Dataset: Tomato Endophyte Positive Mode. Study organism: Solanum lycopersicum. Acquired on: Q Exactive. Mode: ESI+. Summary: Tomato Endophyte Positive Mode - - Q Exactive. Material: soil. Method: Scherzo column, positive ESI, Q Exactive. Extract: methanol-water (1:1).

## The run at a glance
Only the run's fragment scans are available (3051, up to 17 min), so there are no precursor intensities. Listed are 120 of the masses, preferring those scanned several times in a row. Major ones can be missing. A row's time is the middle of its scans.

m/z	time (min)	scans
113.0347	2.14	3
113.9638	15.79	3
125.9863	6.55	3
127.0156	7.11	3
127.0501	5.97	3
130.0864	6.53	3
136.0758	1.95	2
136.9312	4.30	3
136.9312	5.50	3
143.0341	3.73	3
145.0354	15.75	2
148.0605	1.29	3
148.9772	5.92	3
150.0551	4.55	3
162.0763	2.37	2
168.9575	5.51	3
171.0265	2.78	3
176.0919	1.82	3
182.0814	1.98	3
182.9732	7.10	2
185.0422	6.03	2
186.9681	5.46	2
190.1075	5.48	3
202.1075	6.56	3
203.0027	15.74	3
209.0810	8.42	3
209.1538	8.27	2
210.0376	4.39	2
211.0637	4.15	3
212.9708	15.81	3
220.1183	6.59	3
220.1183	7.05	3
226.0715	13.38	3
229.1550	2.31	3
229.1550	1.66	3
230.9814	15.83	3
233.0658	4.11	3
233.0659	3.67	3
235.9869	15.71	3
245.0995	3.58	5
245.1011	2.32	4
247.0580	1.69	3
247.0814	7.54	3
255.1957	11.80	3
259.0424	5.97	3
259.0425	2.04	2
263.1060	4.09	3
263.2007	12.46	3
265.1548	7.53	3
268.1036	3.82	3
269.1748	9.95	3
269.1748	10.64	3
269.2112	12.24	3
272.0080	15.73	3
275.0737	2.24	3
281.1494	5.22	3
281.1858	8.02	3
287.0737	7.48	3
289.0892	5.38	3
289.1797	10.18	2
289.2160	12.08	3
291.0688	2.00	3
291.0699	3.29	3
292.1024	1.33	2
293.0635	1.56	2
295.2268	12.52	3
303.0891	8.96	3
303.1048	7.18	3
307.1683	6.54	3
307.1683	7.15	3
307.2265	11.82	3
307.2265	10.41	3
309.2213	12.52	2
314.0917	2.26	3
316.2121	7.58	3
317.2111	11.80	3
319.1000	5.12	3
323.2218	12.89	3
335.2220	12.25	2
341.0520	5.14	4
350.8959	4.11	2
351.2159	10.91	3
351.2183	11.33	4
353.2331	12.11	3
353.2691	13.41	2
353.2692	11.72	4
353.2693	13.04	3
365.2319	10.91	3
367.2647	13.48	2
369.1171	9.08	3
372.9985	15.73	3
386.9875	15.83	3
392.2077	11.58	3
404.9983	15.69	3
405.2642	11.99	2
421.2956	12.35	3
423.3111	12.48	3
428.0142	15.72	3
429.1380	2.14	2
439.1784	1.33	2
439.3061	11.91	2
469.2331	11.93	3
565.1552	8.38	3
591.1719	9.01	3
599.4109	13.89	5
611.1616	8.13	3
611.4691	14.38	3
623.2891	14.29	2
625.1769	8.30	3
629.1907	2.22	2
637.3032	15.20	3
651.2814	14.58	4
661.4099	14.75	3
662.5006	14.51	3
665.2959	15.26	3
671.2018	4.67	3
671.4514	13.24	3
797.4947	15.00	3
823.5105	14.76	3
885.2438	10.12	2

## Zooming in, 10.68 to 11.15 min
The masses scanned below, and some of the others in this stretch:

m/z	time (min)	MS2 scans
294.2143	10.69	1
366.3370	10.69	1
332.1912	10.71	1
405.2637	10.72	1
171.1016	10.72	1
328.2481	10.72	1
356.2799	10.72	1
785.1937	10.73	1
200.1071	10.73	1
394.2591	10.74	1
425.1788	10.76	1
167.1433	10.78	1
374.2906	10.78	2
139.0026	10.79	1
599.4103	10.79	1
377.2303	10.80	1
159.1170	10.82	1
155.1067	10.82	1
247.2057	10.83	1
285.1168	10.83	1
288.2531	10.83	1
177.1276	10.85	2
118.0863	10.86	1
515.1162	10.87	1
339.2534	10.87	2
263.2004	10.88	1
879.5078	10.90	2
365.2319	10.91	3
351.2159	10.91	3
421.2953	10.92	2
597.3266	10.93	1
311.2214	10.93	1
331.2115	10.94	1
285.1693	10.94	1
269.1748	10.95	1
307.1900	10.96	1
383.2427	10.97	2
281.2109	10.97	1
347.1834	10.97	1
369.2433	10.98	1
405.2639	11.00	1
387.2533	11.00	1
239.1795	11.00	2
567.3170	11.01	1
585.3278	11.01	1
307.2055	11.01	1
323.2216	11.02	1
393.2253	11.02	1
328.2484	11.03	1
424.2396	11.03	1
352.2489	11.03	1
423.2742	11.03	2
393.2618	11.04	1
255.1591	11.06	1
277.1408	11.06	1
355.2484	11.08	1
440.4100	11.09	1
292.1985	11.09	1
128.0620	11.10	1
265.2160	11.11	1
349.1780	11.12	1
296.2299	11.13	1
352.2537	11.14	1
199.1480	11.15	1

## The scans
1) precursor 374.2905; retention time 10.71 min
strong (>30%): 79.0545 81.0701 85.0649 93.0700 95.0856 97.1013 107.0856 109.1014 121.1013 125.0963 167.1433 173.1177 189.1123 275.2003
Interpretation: Ion C20H40NO5+, likely [M+NH4]+ of C20H36O5; structure open. (p = 0.86).
Peaks: 275.2003 = C18H27O2+; 189.1123 = C9H17O4+ (C11H23NO lost); 173.1177 = C9H17O3+; 167.1433 = C11H19O+; 125.0963 = C8H13O+; 121.1013 = C9H13+; 109.1014 = C8H13+; 107.0856 = C8H11+; 97.1013 = C7H13+; 95.0856 = C7H11+; 93.0700 = C7H9+; 85.0649 = C5H9O+; 81.0701 = C6H9+; 79.0545 = C6H7+

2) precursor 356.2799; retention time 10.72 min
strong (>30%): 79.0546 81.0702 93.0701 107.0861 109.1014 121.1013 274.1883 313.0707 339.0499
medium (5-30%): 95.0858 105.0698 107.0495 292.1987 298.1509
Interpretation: Ion C20H38NO4+, likely [M+NH4]+ of C20H34O4; structure open. (p = 0.84).
Peaks: 121.1013 = C9H13+; 109.1014 = C8H13+; 107.0861 = C8H11+; 107.0495 = C7H7O+; 105.0698 = C8H9+; 95.0858 = C7H11+; 93.0701 = C7H9+; 81.0702 = C6H9+; 79.0546 = C6H7+

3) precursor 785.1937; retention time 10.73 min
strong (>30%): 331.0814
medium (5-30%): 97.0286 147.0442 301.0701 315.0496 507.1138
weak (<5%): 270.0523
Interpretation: Ion C37H37O19+, likely [M+H]+ of C37H36O19; structure open. (p = 0.90). Likely class: Flavonoids.
Peaks: 507.1138 = C23H23O13+; 331.0814 = C17H15O7+; 315.0496 = C16H11O7+; 301.0701 = C16H13O6+; 147.0442 = C9H7O2+; 97.0286 = C5H5O2+

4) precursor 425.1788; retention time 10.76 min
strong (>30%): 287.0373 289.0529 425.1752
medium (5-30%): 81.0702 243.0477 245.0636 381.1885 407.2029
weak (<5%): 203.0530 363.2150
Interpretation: Fragments with one fitting formula: 81.0702 C6H9+. Candidate ion formulas, none certain: C19H30NaO9+ 0.27. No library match.

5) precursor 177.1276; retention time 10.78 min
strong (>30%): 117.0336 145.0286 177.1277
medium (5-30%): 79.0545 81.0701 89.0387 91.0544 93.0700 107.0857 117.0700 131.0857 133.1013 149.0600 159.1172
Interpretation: Ion formula C12H17O+; adduct and structure open.

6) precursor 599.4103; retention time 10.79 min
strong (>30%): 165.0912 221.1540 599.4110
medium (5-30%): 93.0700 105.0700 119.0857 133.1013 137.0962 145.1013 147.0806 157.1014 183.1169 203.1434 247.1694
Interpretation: Best ion formula, uncertain: C40H55O4+. (p = 0.81).
Peaks: 599.4110 = C40H55O4+ (precursor); 247.1694 = C16H23O2+; 221.1540 = C14H21O2+; 203.1434 = C14H19O+; 183.1169 = C14H15+; 165.0912 = C10H13O2+; 157.1014 = C12H13+; 147.0806 = C10H11O+; 145.1013 = C11H13+; 137.0962 = C9H13O+; 133.1013 = C10H13+; 119.0857 = C9H11+; 105.0700 = C8H9+; 93.0700 = C7H9+

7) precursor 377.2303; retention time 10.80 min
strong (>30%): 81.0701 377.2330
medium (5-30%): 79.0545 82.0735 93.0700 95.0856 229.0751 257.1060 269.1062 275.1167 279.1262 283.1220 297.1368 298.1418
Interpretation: Fragments with one fitting formula: 95.0856 C7H11+, 93.0700 C7H9+, 81.0701 C6H9+, 79.0545 C6H7+. Formula: undetermined. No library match.

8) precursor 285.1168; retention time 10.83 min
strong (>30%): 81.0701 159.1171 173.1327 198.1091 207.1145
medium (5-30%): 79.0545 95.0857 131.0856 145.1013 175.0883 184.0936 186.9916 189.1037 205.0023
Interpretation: Fragments with one fitting formula: 173.1327 C13H17+, 159.1171 C12H15+, 145.1013 C11H13+, 131.0856 C10H11+, 95.0857 C7H11+, 81.0701 C6H9+, 79.0545 C6H7+. Formula: undetermined. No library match.

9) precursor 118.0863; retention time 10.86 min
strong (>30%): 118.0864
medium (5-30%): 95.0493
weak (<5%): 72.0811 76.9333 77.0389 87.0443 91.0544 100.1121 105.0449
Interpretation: Best ion formula, uncertain: C5H12NO2+. This spectrum alone may not be enough to confirm it.

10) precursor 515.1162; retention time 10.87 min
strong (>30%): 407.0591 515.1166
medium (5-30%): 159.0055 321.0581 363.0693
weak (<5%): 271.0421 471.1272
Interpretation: Ion C23H24NaO12+, likely [M+Na]+ of C23H24O12; structure open. (p = 0.94).
Peaks: 515.1166 = C23H24NaO12+ (precursor); 471.1272 = C22H24NaO10+ (CO2 lost); 407.0591 = C16H16NaO11+ (C7H8O lost); 363.0693 = C15H16NaO9+ (C8H8O3 lost); 321.0581 = C13H14NaO8+ (C10H10O4 lost); 271.0421 = C9H12NaO8+; 159.0055 = C7H4NaO3+

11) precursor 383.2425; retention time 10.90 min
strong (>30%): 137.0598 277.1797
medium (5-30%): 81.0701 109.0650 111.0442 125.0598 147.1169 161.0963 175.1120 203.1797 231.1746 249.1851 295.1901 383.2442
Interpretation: Ion C21H35O6+, likely [M+H]+ of C21H34O6; structure open. (p = 0.81).
Peaks: 383.2442 = C21H35O6+ (precursor); 295.1901 = C17H27O4+ (C4H8O2 lost); 277.1797 = C17H25O3+ (C4H10O3 lost); 249.1851 = C16H25O2+ (C5H10O4 lost); 231.1746 = C16H23O+ (C5H12O5 lost); 203.1797 = C15H23+ (C6H12O6 lost); 175.1120 = C12H15O+; 161.0963 = C11H13O+; 147.1169 = C11H15+; 137.0598 = C8H9O2+; 125.0598 = C7H9O2+; 111.0442 = C6H7O2+; 109.0650 = C7H9O+; 81.0701 = C6H9+

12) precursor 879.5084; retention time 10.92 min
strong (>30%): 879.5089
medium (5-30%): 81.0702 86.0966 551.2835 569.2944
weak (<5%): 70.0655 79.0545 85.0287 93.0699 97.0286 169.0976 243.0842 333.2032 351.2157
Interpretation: Fragments with one fitting formula: 169.0976 C8H13N2O2+, 97.0286 C5H5O2+, 93.0699 C7H9+, 86.0966 C5H12N+, 85.0287 C4H5O2+, 81.0702 C6H9+, 79.0545 C6H7+, 70.0655 C4H8N+. Often a marker: 86.0966 (leucine or isoleucine immonium), 70.0655 (proline immonium); isomers are possible. Formula: undetermined. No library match.

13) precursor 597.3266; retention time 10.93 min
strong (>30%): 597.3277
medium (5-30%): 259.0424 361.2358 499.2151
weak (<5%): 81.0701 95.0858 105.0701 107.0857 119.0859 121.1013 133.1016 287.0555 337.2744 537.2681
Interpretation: Ion C29H50NaO11+, likely [M+Na]+ of C29H50O11; structure open. A better scan would help confirm this. (p = 0.73).
Peaks: 597.3277 = C29H50NaO11+ (precursor); 537.2681 = C26H42NaO10+ (C3H8O lost); 499.2151 = C22H36NaO11+ (C7H14 lost); 361.2358 = C20H34NaO4+; 337.2744 = C21H37O3+; 287.0555 = C15H11O6+; 259.0424 = C8H12NaO8+; 133.1016 = C10H13+; 121.1013 = C9H13+; 119.0859 = C9H11+; 107.0857 = C8H11+; 105.0701 = C8H9+; 95.0858 = C7H11+; 81.0701 = C6H9+

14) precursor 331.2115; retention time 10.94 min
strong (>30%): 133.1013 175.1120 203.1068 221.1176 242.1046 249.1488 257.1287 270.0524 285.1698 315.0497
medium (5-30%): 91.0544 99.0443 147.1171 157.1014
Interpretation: Ion C17H31O6+, likely [M+H]+ of C17H30O6; structure open. (p = 0.76).
Peaks: 285.1698 = C15H25O5+ (C2H6O lost); 249.1488 = C15H21O3+; 175.1120 = C12H15O+; 157.1014 = C12H13+; 147.1171 = C11H15+; 133.1013 = C10H13+; 99.0443 = C5H7O2+; 91.0544 = C7H7+

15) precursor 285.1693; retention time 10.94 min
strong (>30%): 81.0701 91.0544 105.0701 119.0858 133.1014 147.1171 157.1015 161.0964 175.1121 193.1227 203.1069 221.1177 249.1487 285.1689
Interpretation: Best ion formula, uncertain: C15H25O5+. (p = 0.77).
Peaks: 285.1689 = C15H25O5+ (precursor); 249.1487 = C15H21O3+ (2 H2O lost); 221.1177 = C13H17O3+; 203.1069 = C13H15O2+; 193.1227 = C12H17O2+ (C3H8O3 lost); 175.1121 = C12H15O+; 157.1015 = C12H13+; 147.1171 = C11H15+ (C4H10O5 lost); 133.1014 = C10H13+ (C5H12O5 lost); 119.0858 = C9H11+ (C6H14O5 lost); 105.0701 = C8H9+ (C7H16O5 lost); 91.0544 = C7H7+ (C8H18O5 lost); 81.0701 = C6H9+

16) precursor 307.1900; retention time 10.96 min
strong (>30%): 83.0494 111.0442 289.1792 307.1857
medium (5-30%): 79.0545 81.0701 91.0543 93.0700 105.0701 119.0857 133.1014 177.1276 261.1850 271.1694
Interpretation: A weak lead: FA 18:5;O2, C18H26O4, [M+H]+. (p = 0.51).
Peaks: 289.1792 = C18H25O3+ (H2O lost); 271.1694 = C18H23O2+ (2 H2O lost); 261.1850 = C17H25O2+ (CH2O2 lost); 177.1276 = C12H17O+ (C6H10O3 lost); 133.1014 = C10H13+ (C8H14O4 lost); 119.0857 = C9H11+ (C9H16O4 lost); 111.0442 = C6H7O2+ (C12H20O2 lost); 105.0701 = C8H9+; 93.0700 = C7H9+; 91.0543 = C7H7+; 83.0494 = C5H7O+; 81.0701 = C6H9+; 79.0545 = C6H7+

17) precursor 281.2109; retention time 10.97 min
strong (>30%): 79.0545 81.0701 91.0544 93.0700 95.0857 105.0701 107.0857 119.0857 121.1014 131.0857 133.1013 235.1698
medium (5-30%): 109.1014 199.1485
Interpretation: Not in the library, but it fragments like ilicic acid (C=C(C(=O)O)C1CCC2(C)CCCC(C)(O)C2C1) offset by +28.0313 = +C2H4. Formula C17H28O3, [M+H]+. The scaffold is a hypothesis.
Peaks: 235.1698 = C15H23O2+ (C2H6O lost); 199.1485 = C15H19+; 133.1013 = C10H13+ (C7H16O3 lost); 131.0857 = C10H11+; 121.1014 = C9H13+ (C8H16O3 lost); 119.0857 = C9H11+ (C8H18O3 lost); 109.1014 = C8H13+ (C9H16O3 lost); 107.0857 = C8H11+ (C9H18O3 lost); 105.0701 = C8H9+ (C9H20O3 lost); 95.0857 = C7H11+ (C10H18O3 lost); 93.0700 = C7H9+ (C10H20O3 lost); 91.0544 = C7H7+ (C10H22O3 lost); 81.0701 = C6H9+; 79.0545 = C6H7+

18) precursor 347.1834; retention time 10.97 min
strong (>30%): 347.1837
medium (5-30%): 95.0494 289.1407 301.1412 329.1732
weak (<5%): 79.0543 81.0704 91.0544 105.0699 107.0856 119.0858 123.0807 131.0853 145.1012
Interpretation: Best ion formula, uncertain: C18H28NaO5+. (p = 0.79).
Peaks: 347.1837 = C18H28NaO5+ (precursor); 329.1732 = C18H26NaO4+ (H2O lost); 301.1412 = C16H22NaO4+ (C2H6O lost); 289.1407 = C15H22NaO4+ (C3H6O lost); 145.1012 = C11H13+; 131.0853 = C10H11+; 123.0807 = C8H11O+; 119.0858 = C9H11+; 107.0856 = C8H11+; 105.0699 = C8H9+; 95.0494 = C6H7O+; 91.0544 = C7H7+; 81.0704 = C6H9+; 79.0543 = C6H7+

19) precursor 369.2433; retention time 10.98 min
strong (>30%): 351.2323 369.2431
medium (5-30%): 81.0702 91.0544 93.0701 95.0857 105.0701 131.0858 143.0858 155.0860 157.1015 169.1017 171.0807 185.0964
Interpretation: Best ion formula, uncertain: C24H33O3+. (p = 0.78).
Peaks: 369.2431 = C24H33O3+ (precursor); 351.2323 = C24H31O2+ (H2O lost); 185.0964 = C13H13O+ (C11H20O2 lost); 171.0807 = C12H11O+ (C12H22O2 lost); 169.1017 = C13H13+; 157.1015 = C12H13+; 155.0860 = C12H11+; 143.0858 = C11H11+; 131.0858 = C10H11+; 105.0701 = C8H9+; 95.0857 = C7H11+; 93.0701 = C7H9+; 91.0544 = C7H7+; 81.0702 = C6H9+

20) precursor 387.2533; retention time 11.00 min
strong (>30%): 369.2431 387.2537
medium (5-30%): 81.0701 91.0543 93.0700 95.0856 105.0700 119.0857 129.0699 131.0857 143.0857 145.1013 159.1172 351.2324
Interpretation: Ion formula C24H35O4+; adduct and structure open. (p = 1.00).
Peaks: 387.2537 = C24H35O4+ (precursor); 369.2431 = C24H33O3+ (H2O lost); 351.2324 = C24H31O2+ (2 H2O lost); 159.1172 = C12H15+; 145.1013 = C11H13+; 143.0857 = C11H11+; 131.0857 = C10H11+; 129.0699 = C10H9+; 119.0857 = C9H11+; 105.0700 = C8H9+; 95.0856 = C7H11+; 93.0700 = C7H9+; 91.0543 = C7H7+; 81.0701 = C6H9+

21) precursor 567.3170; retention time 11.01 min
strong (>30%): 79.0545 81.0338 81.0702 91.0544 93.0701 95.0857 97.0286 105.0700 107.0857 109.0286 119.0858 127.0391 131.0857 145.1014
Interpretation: Ion formula C30H47O10+; adduct and structure open. (p = 0.98).
Peaks: 145.1014 = C11H13+; 131.0857 = C10H11+; 127.0391 = C6H7O3+; 119.0858 = C9H11+; 109.0286 = C6H5O2+; 107.0857 = C8H11+; 105.0700 = C8H9+; 97.0286 = C5H5O2+; 95.0857 = C7H11+; 93.0701 = C7H9+; 91.0544 = C7H7+; 81.0702 = C6H9+; 81.0338 = C5H5O+; 79.0545 = C6H7+

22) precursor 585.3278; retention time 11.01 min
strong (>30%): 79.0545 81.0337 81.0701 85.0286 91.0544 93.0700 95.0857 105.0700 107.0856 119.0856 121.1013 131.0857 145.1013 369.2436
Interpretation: Best ion formula, uncertain: C30H49O11+. (p = 0.86).
Peaks: 145.1013 = C11H13+; 131.0857 = C10H11+; 121.1013 = C9H13+; 119.0856 = C9H11+; 107.0856 = C8H11+; 105.0700 = C8H9+; 95.0857 = C7H11+; 93.0700 = C7H9+; 91.0544 = C7H7+; 85.0286 = C4H5O2+; 81.0701 = C6H9+; 81.0337 = C5H5O+; 79.0545 = C6H7+

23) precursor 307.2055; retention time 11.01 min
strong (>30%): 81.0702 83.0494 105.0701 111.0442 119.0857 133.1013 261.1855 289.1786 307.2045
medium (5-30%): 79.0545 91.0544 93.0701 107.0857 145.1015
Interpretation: Fragments with one fitting formula: 145.1015 C11H13+, 133.1013 C10H13+, 119.0857 C9H11+, 107.0857 C8H11+, 105.0701 C8H9+, 93.0701 C7H9+, 91.0544 C7H7+, 83.0494 C5H7O+, 81.0702 C6H9+, 79.0545 C6H7+. Often a marker: 91.0544 (benzyl or tropylium); isomers are possible. Formula: undetermined. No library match.

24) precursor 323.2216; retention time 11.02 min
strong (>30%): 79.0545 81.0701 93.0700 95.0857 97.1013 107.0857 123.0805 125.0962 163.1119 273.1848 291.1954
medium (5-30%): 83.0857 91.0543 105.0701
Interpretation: A weak lead: FA 18:4;O2 methyl ester, C19H30O4, [M+H]+. (p = 0.67).
Peaks: 291.1954 = C18H27O3+ (CH4O lost); 273.1848 = C18H25O2+; 163.1119 = C11H15O+ (C8H16O3 lost); 125.0962 = C8H13O+ (C11H18O3 lost); 123.0805 = C8H11O+; 107.0857 = C8H11+; 105.0701 = C8H9+; 97.1013 = C7H13+; 95.0857 = C7H11+; 93.0700 = C7H9+; 91.0543 = C7H7+; 83.0857 = C6H11+; 81.0701 = C6H9+; 79.0545 = C6H7+

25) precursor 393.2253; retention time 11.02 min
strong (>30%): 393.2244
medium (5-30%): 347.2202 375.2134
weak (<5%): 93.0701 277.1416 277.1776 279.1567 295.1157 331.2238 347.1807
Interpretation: Ion C20H34NaO6+, likely [M+Na]+ of C20H34O6; structure open. (p = 0.86).
Peaks: 393.2244 = C20H34NaO6+ (precursor); 375.2134 = C20H32NaO5+ (H2O lost); 347.2202 = C19H32NaO4+ (CH2O2 lost); 331.2238 = C19H32NaO3+ (CH2O3 lost); 295.1157 = C13H20NaO6+ (C7H14 lost); 279.1567 = C14H24NaO4+ (C6H10O2 lost); 277.1776 = C15H26NaO3+ (C5H8O3 lost); 277.1416 = C14H22NaO4+ (C6H12O2 lost); 93.0701 = C7H9+

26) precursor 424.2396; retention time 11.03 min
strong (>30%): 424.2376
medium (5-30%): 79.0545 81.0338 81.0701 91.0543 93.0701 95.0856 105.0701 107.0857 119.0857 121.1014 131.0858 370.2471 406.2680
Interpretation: Fragments with one fitting formula: 131.0858 C10H11+, 121.1014 C9H13+, 119.0857 C9H11+, 107.0857 C8H11+, 105.0701 C8H9+, 95.0856 C7H11+, 93.0701 C7H9+, 91.0543 C7H7+, 81.0701 C6H9+, 81.0338 C5H5O+, 79.0545 C6H7+. Often a marker: 91.0543 (benzyl or tropylium); isomers are possible. Candidate ion formulas, none certain: C28H30N3O+ 0.10. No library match.

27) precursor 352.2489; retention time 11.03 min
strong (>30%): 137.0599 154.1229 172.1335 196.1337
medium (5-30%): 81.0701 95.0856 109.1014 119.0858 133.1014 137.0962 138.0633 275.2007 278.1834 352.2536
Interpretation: Ion formula C20H34NO4+; adduct and structure open. A better scan would help confirm this. (p = 0.91).
Peaks: 275.2007 = C18H27O2+ (C2H7NO2 lost); 196.1337 = C11H18NO2+ (C9H16O2 lost); 172.1335 = C9H18NO2+ (C11H16O2 lost); 154.1229 = C9H16NO+ (C11H18O3 lost); 137.0962 = C9H13O+; 137.0599 = C8H9O2+; 133.1014 = C10H13+; 119.0858 = C9H11+; 109.1014 = C8H13+; 95.0856 = C7H11+; 81.0701 = C6H9+

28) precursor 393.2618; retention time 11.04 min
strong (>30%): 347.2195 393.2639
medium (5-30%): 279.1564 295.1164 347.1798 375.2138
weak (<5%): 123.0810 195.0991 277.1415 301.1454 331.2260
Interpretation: Precursor loses C2H6O to 347.2195. Fragments with one fitting formula: 123.0810 C8H11O+. Formula: undetermined. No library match.

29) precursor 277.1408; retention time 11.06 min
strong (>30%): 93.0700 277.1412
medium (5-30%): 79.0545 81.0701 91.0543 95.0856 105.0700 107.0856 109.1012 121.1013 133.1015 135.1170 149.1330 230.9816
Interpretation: Ion C14H22NaO4+, likely [M+Na]+ of C14H22O4; structure open. (p = 0.86).
Peaks: 277.1412 = C14H22NaO4+ (precursor); 149.1330 = C11H17+ (C3H5NaO4 lost); 135.1170 = C10H15+ (C4H7NaO4 lost); 133.1015 = C10H13+ (C4H9NaO4 lost); 121.1013 = C9H13+ (C5H9NaO4 lost); 109.1012 = C8H13+ (C6H9NaO4 lost); 107.0856 = C8H11+ (C6H11NaO4 lost); 105.0700 = C8H9+ (C6H13NaO4 lost); 95.0856 = C7H11+ (C7H11NaO4 lost); 93.0700 = C7H9+ (C7H13NaO4 lost); 91.0543 = C7H7+ (C7H15NaO4 lost); 81.0701 = C6H9+ (C8H13NaO4 lost); 79.0545 = C6H7+ (C8H15NaO4 lost)

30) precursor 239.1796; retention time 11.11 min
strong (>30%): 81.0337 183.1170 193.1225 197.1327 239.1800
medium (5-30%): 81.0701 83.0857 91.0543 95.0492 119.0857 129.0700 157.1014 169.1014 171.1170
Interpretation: Ion formula C18H23+; adduct and structure open. (p = 0.96).
Peaks: 239.1800 = C18H23+ (precursor); 197.1327 = C15H17+ (C3H6 lost); 183.1170 = C14H15+ (C4H8 lost); 171.1170 = C13H15+ (C5H8 lost); 169.1014 = C13H13+ (C5H10 lost); 157.1014 = C12H13+ (C6H10 lost); 129.0700 = C10H9+ (C8H14 lost); 119.0857 = C9H11+ (C9H12 lost); 91.0543 = C7H7+ (C11H16 lost); 83.0857 = C6H11+ (C12H12 lost); 81.0701 = C6H9+ (C12H14 lost)

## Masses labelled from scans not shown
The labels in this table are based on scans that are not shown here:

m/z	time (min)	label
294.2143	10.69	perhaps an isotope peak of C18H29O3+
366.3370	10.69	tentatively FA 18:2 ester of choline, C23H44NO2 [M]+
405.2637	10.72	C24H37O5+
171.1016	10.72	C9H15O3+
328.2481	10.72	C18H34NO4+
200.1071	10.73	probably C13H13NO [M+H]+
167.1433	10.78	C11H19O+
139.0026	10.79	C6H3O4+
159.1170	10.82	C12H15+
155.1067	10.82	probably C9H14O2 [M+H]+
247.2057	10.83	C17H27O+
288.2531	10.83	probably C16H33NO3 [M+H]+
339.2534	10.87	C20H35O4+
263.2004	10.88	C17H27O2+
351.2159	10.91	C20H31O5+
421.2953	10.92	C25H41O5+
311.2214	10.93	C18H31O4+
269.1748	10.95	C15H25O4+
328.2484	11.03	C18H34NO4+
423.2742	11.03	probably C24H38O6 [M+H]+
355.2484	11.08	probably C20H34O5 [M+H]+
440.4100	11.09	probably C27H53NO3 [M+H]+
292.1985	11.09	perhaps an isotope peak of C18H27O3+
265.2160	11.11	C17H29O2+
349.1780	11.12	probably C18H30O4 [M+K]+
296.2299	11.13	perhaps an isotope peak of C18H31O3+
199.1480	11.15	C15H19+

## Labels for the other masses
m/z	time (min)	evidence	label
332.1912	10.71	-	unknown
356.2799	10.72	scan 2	probably C20H34O4 [M+NH4]+
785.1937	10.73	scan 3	probably C37H36O19 [M+H]+
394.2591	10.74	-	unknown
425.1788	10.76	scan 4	unknown
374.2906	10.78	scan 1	probably C20H36O5 [M+NH4]+
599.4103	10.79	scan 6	tentatively C40H55O4+
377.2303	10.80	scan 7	unknown
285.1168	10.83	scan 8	unknown
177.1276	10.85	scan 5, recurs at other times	probably C12H17O+ (perhaps background, or a peak's tail)
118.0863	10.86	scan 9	tentatively C5H12NO2+
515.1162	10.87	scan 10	probably C23H24O12 [M+Na]+
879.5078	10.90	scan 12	unknown
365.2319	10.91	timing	probably [M+H-H2O]+ of the molecule that gives 383.2427 (C21H34O6)
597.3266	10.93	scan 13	probably C29H50O11 [M+Na]+
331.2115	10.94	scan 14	probably C17H30O6 [M+H]+
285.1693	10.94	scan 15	tentatively C15H25O5+
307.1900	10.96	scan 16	tentatively FA 18:5;O2, C18H26O4 [M+H]+
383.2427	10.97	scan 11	probably C21H34O6 [M+H]+
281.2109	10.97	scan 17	probably C17H28O3 [M+H]+
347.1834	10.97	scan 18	tentatively C18H28NaO5+
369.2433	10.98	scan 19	tentatively C24H33O3+
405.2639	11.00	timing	probably [M+H-H2O]+ of the molecule that gives 423.2742 (C24H38O6)
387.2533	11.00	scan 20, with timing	probably [M+H-2H2O]+ of the molecule that gives 423.2742 (C24H38O6)
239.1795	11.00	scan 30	C18H23+
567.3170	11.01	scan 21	C30H47O10+
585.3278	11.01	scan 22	tentatively C30H49O11+
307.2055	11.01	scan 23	unknown
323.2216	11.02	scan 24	tentatively FA 18:4;O2 methyl ester, C19H30O4 [M+H]+
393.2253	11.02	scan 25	probably C20H34O6 [M+Na]+
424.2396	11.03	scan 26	unknown
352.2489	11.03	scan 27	probably C20H34NO4+
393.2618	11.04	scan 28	unknown
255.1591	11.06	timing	probably [M+H]+ of the molecule that gives 277.1408 (C14H22O4)
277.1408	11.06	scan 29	probably C14H22O4 [M+Na]+
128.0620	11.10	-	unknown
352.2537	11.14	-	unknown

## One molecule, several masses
- At 10.97 min, 2 masses probably come from one molecule, C21H34O6: 383.2427 [M+H]+ and 365.2319 [M+H-H2O]+.
- At 11.03 min, 3 masses probably come from one molecule, C24H38O6: 423.2742 [M+H]+, 405.2639 [M+H-H2O]+ and 387.2533 [M+H-2H2O]+.
- At 11.06 min, 2 masses probably come from one molecule, C14H22O4: 277.1408 [M+Na]+ and 255.1591 [M+H]+.